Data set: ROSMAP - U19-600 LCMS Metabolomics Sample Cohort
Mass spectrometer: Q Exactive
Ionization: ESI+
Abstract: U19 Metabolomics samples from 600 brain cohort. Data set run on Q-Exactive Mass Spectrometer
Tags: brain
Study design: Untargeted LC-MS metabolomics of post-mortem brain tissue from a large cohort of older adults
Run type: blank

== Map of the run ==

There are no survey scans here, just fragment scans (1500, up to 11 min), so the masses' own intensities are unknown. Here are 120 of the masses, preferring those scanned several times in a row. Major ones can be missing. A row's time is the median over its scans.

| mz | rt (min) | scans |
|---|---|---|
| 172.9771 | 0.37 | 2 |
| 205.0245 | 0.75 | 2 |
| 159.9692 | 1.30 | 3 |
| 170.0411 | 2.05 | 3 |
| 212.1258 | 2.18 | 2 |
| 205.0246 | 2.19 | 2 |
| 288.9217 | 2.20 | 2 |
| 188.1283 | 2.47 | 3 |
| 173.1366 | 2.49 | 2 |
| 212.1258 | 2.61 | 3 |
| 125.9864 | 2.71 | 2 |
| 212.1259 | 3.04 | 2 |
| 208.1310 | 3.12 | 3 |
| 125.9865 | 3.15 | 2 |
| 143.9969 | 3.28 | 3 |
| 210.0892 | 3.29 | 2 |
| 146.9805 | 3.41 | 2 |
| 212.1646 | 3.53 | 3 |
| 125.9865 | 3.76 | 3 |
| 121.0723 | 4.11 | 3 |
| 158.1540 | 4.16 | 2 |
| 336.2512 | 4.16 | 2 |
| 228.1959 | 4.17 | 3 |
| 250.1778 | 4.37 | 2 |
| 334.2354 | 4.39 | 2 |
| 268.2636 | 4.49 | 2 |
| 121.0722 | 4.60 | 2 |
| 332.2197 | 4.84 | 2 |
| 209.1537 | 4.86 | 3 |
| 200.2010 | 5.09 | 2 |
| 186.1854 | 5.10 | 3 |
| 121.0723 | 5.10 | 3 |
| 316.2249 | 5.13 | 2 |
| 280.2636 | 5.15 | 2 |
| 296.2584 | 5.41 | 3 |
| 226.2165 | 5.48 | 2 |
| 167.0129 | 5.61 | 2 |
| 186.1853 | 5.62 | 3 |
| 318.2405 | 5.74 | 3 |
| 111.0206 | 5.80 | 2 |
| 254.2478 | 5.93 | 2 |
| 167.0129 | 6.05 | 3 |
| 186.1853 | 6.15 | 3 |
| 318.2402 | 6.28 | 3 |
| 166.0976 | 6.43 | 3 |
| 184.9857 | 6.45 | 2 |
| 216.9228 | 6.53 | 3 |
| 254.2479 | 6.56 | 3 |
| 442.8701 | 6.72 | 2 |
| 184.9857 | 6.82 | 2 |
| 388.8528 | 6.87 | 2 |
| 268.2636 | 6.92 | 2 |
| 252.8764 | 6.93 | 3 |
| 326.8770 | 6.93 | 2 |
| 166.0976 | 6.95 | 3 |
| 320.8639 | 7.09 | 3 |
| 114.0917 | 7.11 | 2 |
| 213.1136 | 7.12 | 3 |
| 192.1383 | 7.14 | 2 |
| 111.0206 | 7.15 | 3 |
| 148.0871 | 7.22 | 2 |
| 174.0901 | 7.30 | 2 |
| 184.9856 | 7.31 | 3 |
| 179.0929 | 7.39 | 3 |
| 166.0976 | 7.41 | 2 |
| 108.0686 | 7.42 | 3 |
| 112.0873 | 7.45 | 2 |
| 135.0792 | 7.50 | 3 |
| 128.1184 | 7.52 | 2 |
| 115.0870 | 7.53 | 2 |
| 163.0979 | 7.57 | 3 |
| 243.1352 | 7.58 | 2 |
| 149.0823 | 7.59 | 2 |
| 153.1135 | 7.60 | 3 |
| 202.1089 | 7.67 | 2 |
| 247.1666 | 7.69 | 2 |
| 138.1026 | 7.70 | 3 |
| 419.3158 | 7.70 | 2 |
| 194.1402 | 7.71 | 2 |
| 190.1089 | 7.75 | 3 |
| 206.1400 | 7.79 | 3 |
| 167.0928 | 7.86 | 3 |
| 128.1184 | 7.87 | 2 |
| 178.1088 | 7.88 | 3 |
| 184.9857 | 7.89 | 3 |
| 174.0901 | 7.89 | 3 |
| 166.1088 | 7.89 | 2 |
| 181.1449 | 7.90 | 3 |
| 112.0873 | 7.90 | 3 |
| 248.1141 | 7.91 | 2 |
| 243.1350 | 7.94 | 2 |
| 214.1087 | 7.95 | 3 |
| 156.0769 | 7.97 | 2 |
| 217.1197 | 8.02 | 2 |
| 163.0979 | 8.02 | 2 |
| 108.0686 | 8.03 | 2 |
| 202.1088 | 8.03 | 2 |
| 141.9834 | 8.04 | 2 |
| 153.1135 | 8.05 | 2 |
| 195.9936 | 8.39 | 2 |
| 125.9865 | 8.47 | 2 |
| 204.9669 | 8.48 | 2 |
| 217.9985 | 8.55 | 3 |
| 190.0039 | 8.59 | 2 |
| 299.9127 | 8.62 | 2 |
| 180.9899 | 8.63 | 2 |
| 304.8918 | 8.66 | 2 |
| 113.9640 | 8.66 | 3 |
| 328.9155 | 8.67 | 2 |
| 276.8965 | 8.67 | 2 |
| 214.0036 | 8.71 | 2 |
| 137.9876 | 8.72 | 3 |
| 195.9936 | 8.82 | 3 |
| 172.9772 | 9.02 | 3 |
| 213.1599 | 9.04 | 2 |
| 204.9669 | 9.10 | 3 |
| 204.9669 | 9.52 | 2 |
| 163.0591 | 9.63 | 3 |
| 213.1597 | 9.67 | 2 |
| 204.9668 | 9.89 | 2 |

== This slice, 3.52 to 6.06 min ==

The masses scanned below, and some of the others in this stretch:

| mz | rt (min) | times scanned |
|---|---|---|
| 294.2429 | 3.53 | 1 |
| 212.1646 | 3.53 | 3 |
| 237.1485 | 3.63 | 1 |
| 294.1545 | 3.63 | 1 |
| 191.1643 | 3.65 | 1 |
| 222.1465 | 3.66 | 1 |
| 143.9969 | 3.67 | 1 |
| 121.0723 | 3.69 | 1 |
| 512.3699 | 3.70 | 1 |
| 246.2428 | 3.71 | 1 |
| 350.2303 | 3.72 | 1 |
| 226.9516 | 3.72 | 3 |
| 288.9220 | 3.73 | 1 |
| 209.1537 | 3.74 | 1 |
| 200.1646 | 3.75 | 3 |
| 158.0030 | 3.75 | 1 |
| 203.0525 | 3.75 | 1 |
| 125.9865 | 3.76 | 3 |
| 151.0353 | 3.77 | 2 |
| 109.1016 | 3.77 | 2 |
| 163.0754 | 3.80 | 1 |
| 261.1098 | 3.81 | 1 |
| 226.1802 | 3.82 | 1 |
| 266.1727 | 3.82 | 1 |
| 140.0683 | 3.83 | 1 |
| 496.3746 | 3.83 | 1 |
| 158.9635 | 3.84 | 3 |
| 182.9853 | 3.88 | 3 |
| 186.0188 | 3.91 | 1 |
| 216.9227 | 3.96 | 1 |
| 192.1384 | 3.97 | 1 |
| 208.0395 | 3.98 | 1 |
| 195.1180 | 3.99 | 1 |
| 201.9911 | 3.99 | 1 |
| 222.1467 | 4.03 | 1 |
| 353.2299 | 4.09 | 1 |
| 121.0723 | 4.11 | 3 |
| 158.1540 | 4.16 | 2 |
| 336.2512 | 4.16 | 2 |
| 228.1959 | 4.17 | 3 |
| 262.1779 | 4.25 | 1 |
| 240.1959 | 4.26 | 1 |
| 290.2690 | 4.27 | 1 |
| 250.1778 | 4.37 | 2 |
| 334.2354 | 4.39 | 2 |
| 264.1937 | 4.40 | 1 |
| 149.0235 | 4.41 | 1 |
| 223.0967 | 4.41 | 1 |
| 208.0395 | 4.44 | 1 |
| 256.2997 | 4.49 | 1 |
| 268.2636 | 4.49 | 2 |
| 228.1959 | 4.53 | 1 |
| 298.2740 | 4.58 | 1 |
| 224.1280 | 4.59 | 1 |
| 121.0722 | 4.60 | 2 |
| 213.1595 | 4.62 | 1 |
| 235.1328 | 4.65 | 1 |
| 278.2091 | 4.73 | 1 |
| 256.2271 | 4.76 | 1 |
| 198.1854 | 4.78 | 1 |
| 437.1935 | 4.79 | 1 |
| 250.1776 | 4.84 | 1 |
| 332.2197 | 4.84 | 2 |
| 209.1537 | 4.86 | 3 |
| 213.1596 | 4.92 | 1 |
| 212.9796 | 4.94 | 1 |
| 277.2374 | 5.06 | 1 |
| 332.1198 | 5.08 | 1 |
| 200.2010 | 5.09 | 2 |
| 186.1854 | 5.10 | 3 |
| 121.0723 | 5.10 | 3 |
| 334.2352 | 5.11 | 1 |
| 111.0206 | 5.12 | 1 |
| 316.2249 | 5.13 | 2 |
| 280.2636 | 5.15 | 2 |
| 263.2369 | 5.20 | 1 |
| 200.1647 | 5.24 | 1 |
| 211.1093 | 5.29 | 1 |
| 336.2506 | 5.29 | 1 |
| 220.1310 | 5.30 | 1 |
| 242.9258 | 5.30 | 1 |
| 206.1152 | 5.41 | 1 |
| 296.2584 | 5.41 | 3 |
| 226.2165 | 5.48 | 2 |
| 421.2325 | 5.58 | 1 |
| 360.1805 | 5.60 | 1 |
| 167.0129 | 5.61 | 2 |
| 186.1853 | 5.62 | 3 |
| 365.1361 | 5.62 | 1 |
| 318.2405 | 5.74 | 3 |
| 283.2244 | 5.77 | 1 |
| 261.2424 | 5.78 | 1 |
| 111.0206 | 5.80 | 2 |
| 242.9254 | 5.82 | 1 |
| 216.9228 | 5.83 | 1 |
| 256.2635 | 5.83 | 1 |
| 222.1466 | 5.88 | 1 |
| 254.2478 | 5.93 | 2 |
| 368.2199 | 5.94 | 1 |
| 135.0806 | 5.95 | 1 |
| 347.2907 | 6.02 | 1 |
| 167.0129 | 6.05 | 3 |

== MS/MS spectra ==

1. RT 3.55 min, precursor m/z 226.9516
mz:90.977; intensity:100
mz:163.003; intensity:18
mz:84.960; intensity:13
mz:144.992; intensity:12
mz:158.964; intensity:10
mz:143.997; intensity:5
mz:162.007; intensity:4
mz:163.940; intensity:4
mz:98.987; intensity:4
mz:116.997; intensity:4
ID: Reads as salt cluster ion. Confidence 0.80.

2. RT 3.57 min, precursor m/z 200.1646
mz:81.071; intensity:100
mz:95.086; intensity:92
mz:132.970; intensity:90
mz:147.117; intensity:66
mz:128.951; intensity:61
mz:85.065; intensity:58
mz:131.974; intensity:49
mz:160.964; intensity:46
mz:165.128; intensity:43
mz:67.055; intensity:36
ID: Tentative composition C11H22NO2+. This scan alone may not settle the call. Confidence 0.86.
Fragment ions:
67.055 C5H7+
81.071 C6H9+
85.065 C5H9O+
95.086 C7H11+
147.117 C11H15+
165.128 C11H17O+

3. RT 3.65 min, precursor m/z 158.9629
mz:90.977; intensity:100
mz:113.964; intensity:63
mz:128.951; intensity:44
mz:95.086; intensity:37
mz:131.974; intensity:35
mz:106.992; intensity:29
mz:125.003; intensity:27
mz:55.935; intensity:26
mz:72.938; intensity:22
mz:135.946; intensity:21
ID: Reads as salt cluster ion. Confidence 0.80.

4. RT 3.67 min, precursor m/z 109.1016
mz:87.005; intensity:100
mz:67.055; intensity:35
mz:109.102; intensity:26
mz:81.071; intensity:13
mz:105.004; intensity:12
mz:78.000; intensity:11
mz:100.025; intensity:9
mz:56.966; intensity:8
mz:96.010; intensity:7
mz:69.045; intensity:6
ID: Ion formula C8H13+; adduct and structure open. May be an in-source fragment.

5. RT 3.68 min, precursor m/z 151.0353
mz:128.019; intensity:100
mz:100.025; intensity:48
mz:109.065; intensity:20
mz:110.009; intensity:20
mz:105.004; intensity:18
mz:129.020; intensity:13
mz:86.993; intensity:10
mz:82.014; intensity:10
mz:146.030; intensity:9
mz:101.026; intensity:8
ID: Probably not a sample metabolite as such: magnesium adduct ion, MgC5H7N2O2+. Confidence 0.79.

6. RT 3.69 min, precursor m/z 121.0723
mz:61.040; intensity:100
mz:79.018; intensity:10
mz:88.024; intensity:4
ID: Tentative composition C2H9N4O2+. Confidence 0.90.

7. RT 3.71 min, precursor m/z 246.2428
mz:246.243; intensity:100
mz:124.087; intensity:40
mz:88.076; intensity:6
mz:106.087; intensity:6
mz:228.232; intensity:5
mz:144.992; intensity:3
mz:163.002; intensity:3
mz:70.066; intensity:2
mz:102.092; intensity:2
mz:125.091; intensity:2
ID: Ion formula C14H32NO2+; adduct and structure open. This scan alone may not settle the call.

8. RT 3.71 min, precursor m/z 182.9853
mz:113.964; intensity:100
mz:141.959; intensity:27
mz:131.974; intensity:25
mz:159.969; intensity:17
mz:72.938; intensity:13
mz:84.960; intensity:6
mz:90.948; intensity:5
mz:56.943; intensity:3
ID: Reads as inorganic or metal-containing ion. Confidence 0.80.

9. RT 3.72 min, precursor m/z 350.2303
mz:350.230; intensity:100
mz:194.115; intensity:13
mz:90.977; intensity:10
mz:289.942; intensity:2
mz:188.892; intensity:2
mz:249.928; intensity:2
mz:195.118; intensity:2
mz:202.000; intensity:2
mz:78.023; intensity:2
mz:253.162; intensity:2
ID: Ion formula C18H33NNaO4+; adduct and structure open. This scan alone may not settle the call.

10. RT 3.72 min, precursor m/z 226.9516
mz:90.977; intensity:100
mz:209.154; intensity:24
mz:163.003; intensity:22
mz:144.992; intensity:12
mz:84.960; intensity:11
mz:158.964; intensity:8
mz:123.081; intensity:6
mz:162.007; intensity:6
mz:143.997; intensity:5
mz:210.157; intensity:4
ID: Reads as salt cluster ion. Confidence 0.80.

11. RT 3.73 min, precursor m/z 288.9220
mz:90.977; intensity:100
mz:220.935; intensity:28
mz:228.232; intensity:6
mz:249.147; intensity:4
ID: Reads as inorganic or metal-containing ion. Confidence 0.80.

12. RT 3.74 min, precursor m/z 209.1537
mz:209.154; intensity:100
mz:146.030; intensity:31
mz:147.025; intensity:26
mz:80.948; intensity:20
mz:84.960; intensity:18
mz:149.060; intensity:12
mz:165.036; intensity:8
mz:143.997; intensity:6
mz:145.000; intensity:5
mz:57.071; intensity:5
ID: Ion formula C13H21O2+; adduct and structure open. This scan alone may not settle the call. Some main peaks are unassigned, so the spectrum may be mixed.

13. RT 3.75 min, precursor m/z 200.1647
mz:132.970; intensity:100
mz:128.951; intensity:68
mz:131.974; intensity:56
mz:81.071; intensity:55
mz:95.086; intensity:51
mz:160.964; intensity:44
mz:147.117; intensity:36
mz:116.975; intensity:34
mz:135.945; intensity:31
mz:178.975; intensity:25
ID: Tentative composition C11H22NO2+. Some main peaks are unassigned, so the spectrum may be mixed.

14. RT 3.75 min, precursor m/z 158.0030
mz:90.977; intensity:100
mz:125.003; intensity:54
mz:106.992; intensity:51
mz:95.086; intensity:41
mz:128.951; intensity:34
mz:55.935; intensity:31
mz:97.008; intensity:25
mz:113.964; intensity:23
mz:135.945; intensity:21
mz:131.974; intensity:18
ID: No annotation.

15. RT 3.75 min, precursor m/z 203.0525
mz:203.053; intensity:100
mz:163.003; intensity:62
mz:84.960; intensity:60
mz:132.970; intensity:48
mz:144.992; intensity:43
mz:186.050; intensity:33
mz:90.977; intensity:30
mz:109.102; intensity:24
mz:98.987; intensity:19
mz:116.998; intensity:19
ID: Ion formula C12H11OS+; adduct and structure open. Some main peaks are unassigned, so the spectrum may be mixed.

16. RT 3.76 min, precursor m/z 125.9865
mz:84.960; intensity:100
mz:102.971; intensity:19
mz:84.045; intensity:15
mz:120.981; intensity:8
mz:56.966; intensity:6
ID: Probably not a sample metabolite as such: calcium adduct ion, CaC3H4NO2+. Confidence 0.65.

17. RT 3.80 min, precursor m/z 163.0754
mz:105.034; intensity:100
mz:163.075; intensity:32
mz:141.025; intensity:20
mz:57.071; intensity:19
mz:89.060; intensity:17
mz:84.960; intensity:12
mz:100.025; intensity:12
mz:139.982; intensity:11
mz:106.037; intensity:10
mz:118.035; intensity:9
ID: Ion C10H11O2+, likely [M+H]+ of C10H10O2; structure open. Confidence 0.86.
Fragment ions:
105.034 C7H5O+
163.075 C10H11O2+ precursor
Chance of each structure for C10H10O2 [M+H]+:
Allyl benzoate, C=CCOC(=O)c1ccccc1 0.24
Benzoylacetone, CC(=O)CC(=O)c1ccccc1 0.14
5-methylidene-4-oxatricyclo[5.2.1.02,6]dec-8-en-3-one, C=C1OC(=O)C2C3C=CC(C3)C12 0.06
something else 0.56

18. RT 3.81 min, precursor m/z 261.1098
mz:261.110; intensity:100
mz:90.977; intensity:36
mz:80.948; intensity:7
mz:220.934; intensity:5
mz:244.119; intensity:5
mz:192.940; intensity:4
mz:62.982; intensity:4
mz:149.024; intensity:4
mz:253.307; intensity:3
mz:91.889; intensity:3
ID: Ion formula C13H18NaO4+; adduct and structure open. This ion alone may not settle the call.

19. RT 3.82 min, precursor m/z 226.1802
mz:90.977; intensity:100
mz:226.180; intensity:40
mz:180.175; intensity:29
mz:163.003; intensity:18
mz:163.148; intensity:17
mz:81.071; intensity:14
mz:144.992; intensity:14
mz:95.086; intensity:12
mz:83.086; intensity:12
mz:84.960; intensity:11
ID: Tentative composition C13H24NO2+. Some main peaks are unassigned, so the spectrum may be mixed.

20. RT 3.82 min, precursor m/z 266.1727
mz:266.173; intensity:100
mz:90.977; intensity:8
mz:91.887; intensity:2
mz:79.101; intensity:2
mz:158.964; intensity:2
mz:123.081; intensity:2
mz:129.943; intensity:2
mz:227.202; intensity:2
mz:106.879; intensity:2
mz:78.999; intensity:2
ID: Ion formula C13H25NNaO3+; adduct and structure open. This ion alone may not settle the call.

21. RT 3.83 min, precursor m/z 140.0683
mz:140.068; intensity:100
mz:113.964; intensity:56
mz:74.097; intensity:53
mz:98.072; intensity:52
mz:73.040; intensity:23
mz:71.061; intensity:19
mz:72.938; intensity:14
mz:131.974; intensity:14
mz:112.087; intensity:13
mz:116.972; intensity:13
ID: Low-mass fragments fit 98.072 C4H8N3+, 73.040 C2H5N2O+, 71.061 C3H7N2+.

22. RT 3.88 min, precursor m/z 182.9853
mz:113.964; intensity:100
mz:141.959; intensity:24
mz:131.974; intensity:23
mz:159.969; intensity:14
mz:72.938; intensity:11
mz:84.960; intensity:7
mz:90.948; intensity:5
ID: Reads as inorganic or metal-containing ion. Confidence 0.80.

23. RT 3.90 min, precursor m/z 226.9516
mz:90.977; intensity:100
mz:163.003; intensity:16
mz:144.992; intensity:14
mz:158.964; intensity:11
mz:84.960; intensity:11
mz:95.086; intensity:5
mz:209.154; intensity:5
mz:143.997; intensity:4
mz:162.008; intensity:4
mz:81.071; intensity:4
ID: Reads as salt cluster ion. Confidence 0.80.

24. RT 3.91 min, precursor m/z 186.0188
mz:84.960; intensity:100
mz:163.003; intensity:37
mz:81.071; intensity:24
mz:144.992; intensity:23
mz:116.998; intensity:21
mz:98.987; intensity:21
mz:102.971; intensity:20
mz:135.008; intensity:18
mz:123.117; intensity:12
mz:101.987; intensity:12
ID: Unassigned.

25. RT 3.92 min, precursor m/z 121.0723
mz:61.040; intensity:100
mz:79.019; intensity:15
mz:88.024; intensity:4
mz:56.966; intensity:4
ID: Tentative composition C2H9N4O2+. Confidence 0.90.

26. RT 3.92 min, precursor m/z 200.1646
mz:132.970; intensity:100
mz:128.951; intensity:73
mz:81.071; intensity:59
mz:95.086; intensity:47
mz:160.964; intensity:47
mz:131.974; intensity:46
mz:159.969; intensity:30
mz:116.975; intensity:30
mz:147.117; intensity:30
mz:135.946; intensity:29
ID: Tentative composition C11H22NO2+. Some main peaks are unassigned, so the spectrum may be mixed.

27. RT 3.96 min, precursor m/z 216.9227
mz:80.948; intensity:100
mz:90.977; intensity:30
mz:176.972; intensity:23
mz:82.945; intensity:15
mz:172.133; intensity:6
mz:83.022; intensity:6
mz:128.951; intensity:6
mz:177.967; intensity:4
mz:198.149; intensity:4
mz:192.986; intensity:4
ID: Probably not a sample metabolite as such: salt cluster ion, C2O2ClF3Na3+. Confidence 0.97.

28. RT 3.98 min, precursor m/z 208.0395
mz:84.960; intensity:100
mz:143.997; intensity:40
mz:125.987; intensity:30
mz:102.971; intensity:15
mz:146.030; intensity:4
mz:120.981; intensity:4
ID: Probably not a sample metabolite as such: calcium adduct ion, CaC7H10N3O2+. Confidence 0.80.

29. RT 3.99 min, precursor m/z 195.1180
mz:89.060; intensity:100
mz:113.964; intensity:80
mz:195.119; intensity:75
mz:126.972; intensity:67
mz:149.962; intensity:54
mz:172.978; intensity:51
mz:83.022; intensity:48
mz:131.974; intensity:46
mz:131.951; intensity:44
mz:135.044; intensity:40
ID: Low-mass fragments fit 89.060 C4H9O2+. Commonly read as 89.060 (polyethylene glycol unit), though other structures fit.

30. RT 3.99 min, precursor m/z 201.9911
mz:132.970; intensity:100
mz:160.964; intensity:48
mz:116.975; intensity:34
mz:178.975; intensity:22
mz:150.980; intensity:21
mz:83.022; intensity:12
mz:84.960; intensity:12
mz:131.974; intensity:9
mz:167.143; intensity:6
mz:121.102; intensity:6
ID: Reads as inorganic or metal-containing ion. Confidence 0.80.

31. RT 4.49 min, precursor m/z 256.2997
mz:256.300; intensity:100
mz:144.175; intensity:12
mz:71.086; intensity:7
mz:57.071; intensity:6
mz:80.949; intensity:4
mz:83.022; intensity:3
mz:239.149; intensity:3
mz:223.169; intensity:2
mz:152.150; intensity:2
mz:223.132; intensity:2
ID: Ion formula C17H38N+; adduct and structure open.

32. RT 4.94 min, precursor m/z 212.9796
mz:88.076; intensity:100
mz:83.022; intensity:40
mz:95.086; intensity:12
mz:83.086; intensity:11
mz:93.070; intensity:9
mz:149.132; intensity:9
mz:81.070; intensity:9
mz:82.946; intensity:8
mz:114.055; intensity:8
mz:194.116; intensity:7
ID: Unknown.

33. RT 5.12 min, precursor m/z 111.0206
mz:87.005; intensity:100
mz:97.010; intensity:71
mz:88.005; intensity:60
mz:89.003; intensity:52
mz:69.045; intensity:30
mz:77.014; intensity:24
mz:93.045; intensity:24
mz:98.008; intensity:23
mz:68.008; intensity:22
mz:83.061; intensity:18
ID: No confident match or formula.

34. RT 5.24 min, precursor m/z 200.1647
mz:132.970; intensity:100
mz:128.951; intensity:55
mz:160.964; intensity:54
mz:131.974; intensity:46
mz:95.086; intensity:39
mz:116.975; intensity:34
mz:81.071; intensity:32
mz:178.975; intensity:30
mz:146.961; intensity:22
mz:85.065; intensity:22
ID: Tentative composition C11H22NO2+. Some main peaks are unassigned, so the spectrum may be mixed.

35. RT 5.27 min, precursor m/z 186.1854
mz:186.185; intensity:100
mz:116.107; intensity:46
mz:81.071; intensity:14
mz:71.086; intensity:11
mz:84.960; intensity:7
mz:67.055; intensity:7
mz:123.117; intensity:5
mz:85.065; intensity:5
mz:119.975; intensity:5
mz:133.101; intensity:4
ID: Ion C11H24NO+, likely [M+H]+ of C11H23NO; structure open. Confidence 0.89.
Fragment ions:
67.055 C5H7+
71.086 C5H11+
81.071 C6H9+
85.065 C5H9O+
116.107 C6H14NO+
123.117 C9H15+
186.185 C11H24NO+ precursor

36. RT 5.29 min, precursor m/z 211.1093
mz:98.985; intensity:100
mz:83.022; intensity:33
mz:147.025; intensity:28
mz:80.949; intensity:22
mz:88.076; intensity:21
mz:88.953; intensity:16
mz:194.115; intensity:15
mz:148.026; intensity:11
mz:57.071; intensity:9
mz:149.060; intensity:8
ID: Ion C8H20O4P+, likely [M+H]+ of C8H19O4P; structure open. Some main peaks are unassigned, so the spectrum may be mixed.

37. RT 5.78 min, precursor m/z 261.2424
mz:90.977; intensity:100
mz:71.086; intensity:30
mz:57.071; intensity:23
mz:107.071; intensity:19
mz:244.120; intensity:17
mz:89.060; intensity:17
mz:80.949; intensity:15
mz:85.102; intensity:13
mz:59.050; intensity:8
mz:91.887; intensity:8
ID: Tentative composition C15H33O3+. Some main peaks are unassigned, so the spectrum may be mixed.

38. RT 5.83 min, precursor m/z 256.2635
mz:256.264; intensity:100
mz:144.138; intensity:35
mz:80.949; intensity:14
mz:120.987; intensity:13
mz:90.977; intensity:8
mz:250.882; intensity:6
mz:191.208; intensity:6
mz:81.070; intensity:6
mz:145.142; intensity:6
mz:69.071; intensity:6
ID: Ion C16H34NO+, likely [M+H]+ of C16H33NO; structure open.

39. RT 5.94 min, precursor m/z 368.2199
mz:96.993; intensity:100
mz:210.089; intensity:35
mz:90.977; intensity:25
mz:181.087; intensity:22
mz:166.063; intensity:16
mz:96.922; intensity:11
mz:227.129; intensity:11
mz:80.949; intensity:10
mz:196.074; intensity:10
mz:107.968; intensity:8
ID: Tentative composition C18H35KNO4+. This ion alone may not settle the call. Confidence 0.73.
Fragment ions:
96.993 C4HO3+
166.063 C7H13KNO+
181.087 C10H13O3+
196.074 C8H15KNO2+
210.089 C9H17KNO2+
227.129 C12H19O4+

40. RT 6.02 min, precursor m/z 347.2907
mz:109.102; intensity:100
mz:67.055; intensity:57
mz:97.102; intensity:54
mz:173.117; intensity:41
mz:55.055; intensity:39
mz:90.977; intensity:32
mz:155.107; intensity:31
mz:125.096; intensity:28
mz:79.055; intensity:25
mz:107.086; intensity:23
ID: Tentative composition C18H39N2O4+. Confidence 0.56.
Fragment ions:
55.055 C4H7+
67.055 C5H7+
79.055 C6H7+
97.102 C7H13+
107.086 C8H11+
109.102 C8H13+
125.096 C8H13O+
155.107 C9H15O2+
173.117 C9H17O3+

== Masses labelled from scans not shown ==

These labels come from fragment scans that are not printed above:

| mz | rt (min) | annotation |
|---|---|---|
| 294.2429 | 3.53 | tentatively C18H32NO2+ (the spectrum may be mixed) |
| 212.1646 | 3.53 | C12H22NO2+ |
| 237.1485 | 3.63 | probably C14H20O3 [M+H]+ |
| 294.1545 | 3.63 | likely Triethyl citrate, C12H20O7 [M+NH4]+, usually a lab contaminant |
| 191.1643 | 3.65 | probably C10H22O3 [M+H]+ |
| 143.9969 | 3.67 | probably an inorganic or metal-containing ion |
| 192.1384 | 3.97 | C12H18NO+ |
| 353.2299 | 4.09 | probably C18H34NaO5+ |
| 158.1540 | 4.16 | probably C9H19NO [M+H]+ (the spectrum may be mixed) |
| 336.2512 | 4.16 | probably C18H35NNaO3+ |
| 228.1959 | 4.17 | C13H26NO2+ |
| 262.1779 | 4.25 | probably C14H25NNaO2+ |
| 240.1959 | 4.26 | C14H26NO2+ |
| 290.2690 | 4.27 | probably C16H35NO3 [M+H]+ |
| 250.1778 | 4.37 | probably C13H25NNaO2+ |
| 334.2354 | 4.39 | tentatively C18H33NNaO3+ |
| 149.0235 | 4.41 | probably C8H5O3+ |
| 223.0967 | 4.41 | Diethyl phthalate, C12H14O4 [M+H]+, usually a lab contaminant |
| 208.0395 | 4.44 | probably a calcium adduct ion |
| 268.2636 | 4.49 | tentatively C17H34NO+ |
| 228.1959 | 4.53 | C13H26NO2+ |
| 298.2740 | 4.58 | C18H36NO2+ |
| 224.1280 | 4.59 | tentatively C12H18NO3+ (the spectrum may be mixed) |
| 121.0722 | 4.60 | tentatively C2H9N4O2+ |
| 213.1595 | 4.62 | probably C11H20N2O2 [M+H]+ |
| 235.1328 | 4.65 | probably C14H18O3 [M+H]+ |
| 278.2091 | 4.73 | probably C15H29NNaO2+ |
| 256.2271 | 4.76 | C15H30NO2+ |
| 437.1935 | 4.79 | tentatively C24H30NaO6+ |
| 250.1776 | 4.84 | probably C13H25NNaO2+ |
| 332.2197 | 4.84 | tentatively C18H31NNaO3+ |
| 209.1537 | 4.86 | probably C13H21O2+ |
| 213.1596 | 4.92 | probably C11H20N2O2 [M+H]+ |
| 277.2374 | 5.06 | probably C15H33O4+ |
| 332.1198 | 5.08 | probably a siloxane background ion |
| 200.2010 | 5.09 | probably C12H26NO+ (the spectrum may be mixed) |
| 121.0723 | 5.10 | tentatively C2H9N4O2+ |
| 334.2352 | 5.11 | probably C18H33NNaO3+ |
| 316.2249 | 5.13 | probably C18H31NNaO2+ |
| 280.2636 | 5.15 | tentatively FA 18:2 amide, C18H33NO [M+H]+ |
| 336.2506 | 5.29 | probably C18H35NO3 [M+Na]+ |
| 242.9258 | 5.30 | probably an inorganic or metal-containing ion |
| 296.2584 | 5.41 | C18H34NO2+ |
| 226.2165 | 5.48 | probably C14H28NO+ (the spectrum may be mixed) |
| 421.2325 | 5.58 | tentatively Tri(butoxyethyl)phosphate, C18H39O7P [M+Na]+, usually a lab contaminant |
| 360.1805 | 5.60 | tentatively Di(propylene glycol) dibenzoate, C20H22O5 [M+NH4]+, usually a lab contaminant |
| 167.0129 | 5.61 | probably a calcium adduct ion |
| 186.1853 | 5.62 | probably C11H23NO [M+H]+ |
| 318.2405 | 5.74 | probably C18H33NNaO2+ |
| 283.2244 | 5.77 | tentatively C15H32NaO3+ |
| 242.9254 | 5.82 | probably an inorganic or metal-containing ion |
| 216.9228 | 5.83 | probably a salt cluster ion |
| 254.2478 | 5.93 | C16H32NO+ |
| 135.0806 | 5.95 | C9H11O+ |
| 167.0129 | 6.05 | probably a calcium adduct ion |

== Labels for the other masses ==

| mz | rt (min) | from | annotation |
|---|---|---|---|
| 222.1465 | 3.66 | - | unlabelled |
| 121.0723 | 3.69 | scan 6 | tentatively C2H9N4O2+ |
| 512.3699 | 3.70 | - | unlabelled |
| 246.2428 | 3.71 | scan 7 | probably C14H32NO2+ |
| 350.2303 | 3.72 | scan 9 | probably C18H33NNaO4+ |
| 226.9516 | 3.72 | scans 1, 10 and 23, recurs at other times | probably a salt cluster ion (perhaps background, or a peak's tail) |
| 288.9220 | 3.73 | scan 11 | probably an inorganic or metal-containing ion |
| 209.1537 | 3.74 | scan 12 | probably C13H21O2+ (the spectrum may be mixed) |
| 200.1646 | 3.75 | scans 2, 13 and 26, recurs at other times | tentatively C11H22NO2+ (perhaps background, or a peak's tail) |
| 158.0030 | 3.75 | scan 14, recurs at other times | unlabelled (perhaps background, or a peak's tail) |
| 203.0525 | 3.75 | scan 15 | probably C12H11OS+ (the spectrum may be mixed) |
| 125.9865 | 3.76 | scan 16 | probably a calcium adduct ion |
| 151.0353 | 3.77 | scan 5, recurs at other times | probably a magnesium adduct ion (perhaps background, or a peak's tail) |
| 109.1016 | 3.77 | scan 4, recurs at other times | probably C8H13+ (perhaps background, or a peak's tail) |
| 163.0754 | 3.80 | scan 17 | probably C10H10O2 [M+H]+ |
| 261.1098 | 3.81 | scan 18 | probably C13H18NaO4+ |
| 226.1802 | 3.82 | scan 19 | tentatively C13H24NO2+ (the spectrum may be mixed) |
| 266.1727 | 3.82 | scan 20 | probably C13H25NNaO3+ |
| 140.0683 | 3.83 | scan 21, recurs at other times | unlabelled (perhaps background, or a peak's tail) |
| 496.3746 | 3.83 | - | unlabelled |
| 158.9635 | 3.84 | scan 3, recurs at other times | probably a salt cluster ion (perhaps background, or a peak's tail) |
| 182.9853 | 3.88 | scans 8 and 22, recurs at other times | probably an inorganic or metal-containing ion (perhaps background, or a peak's tail) |
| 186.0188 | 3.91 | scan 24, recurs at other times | unlabelled (perhaps background, or a peak's tail) |
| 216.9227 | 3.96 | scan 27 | probably a salt cluster ion |
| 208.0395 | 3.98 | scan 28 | probably a calcium adduct ion |
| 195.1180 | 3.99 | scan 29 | unlabelled |
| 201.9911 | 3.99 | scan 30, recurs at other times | probably an inorganic or metal-containing ion (perhaps background, or a peak's tail) |
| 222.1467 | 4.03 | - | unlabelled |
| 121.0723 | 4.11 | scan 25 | tentatively C2H9N4O2+ |
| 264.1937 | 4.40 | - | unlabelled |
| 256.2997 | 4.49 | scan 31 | probably C17H38N+ |
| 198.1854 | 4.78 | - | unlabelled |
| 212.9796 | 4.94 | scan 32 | unlabelled |
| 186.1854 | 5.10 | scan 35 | probably C11H23NO [M+H]+ |
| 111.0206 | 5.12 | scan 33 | unlabelled |
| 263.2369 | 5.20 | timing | probably [M+H-NH3]+ of the molecule that gives 280.2636 (tentatively FA 18:2 amide) |
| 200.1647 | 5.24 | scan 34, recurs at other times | tentatively C11H22NO2+ (the spectrum may be mixed) (perhaps background, or a peak's tail) |
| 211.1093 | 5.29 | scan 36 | probably C8H19O4P [M+H]+ (the spectrum may be mixed) |
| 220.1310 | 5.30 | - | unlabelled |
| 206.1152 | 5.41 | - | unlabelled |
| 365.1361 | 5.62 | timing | probably [M+Na]+ of the molecule that gives 360.1805 (tentatively Di(propylene glycol) dibenzoate), usually a lab contaminant |
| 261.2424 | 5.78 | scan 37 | tentatively C15H33O3+ (the spectrum may be mixed) |
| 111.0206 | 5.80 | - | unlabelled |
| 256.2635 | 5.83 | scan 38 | probably C16H33NO [M+H]+ |
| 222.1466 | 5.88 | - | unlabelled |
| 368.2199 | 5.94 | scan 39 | tentatively C18H35KNO4+ |
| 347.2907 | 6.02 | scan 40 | tentatively C18H39N2O4+ |

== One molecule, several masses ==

- At 5.15 min, 2 masses probably come from one molecule, tentatively FA 18:2 amide (C18H33NO): 280.2636 [M+H]+ and 263.2369 [M+H-NH3]+.
- At 5.60 min, 2 masses probably come from one molecule, tentatively Di(propylene glycol) dibenzoate (C20H22O5), usually a lab contaminant: 360.1805 [M+NH4]+ and 365.1361 [M+Na]+.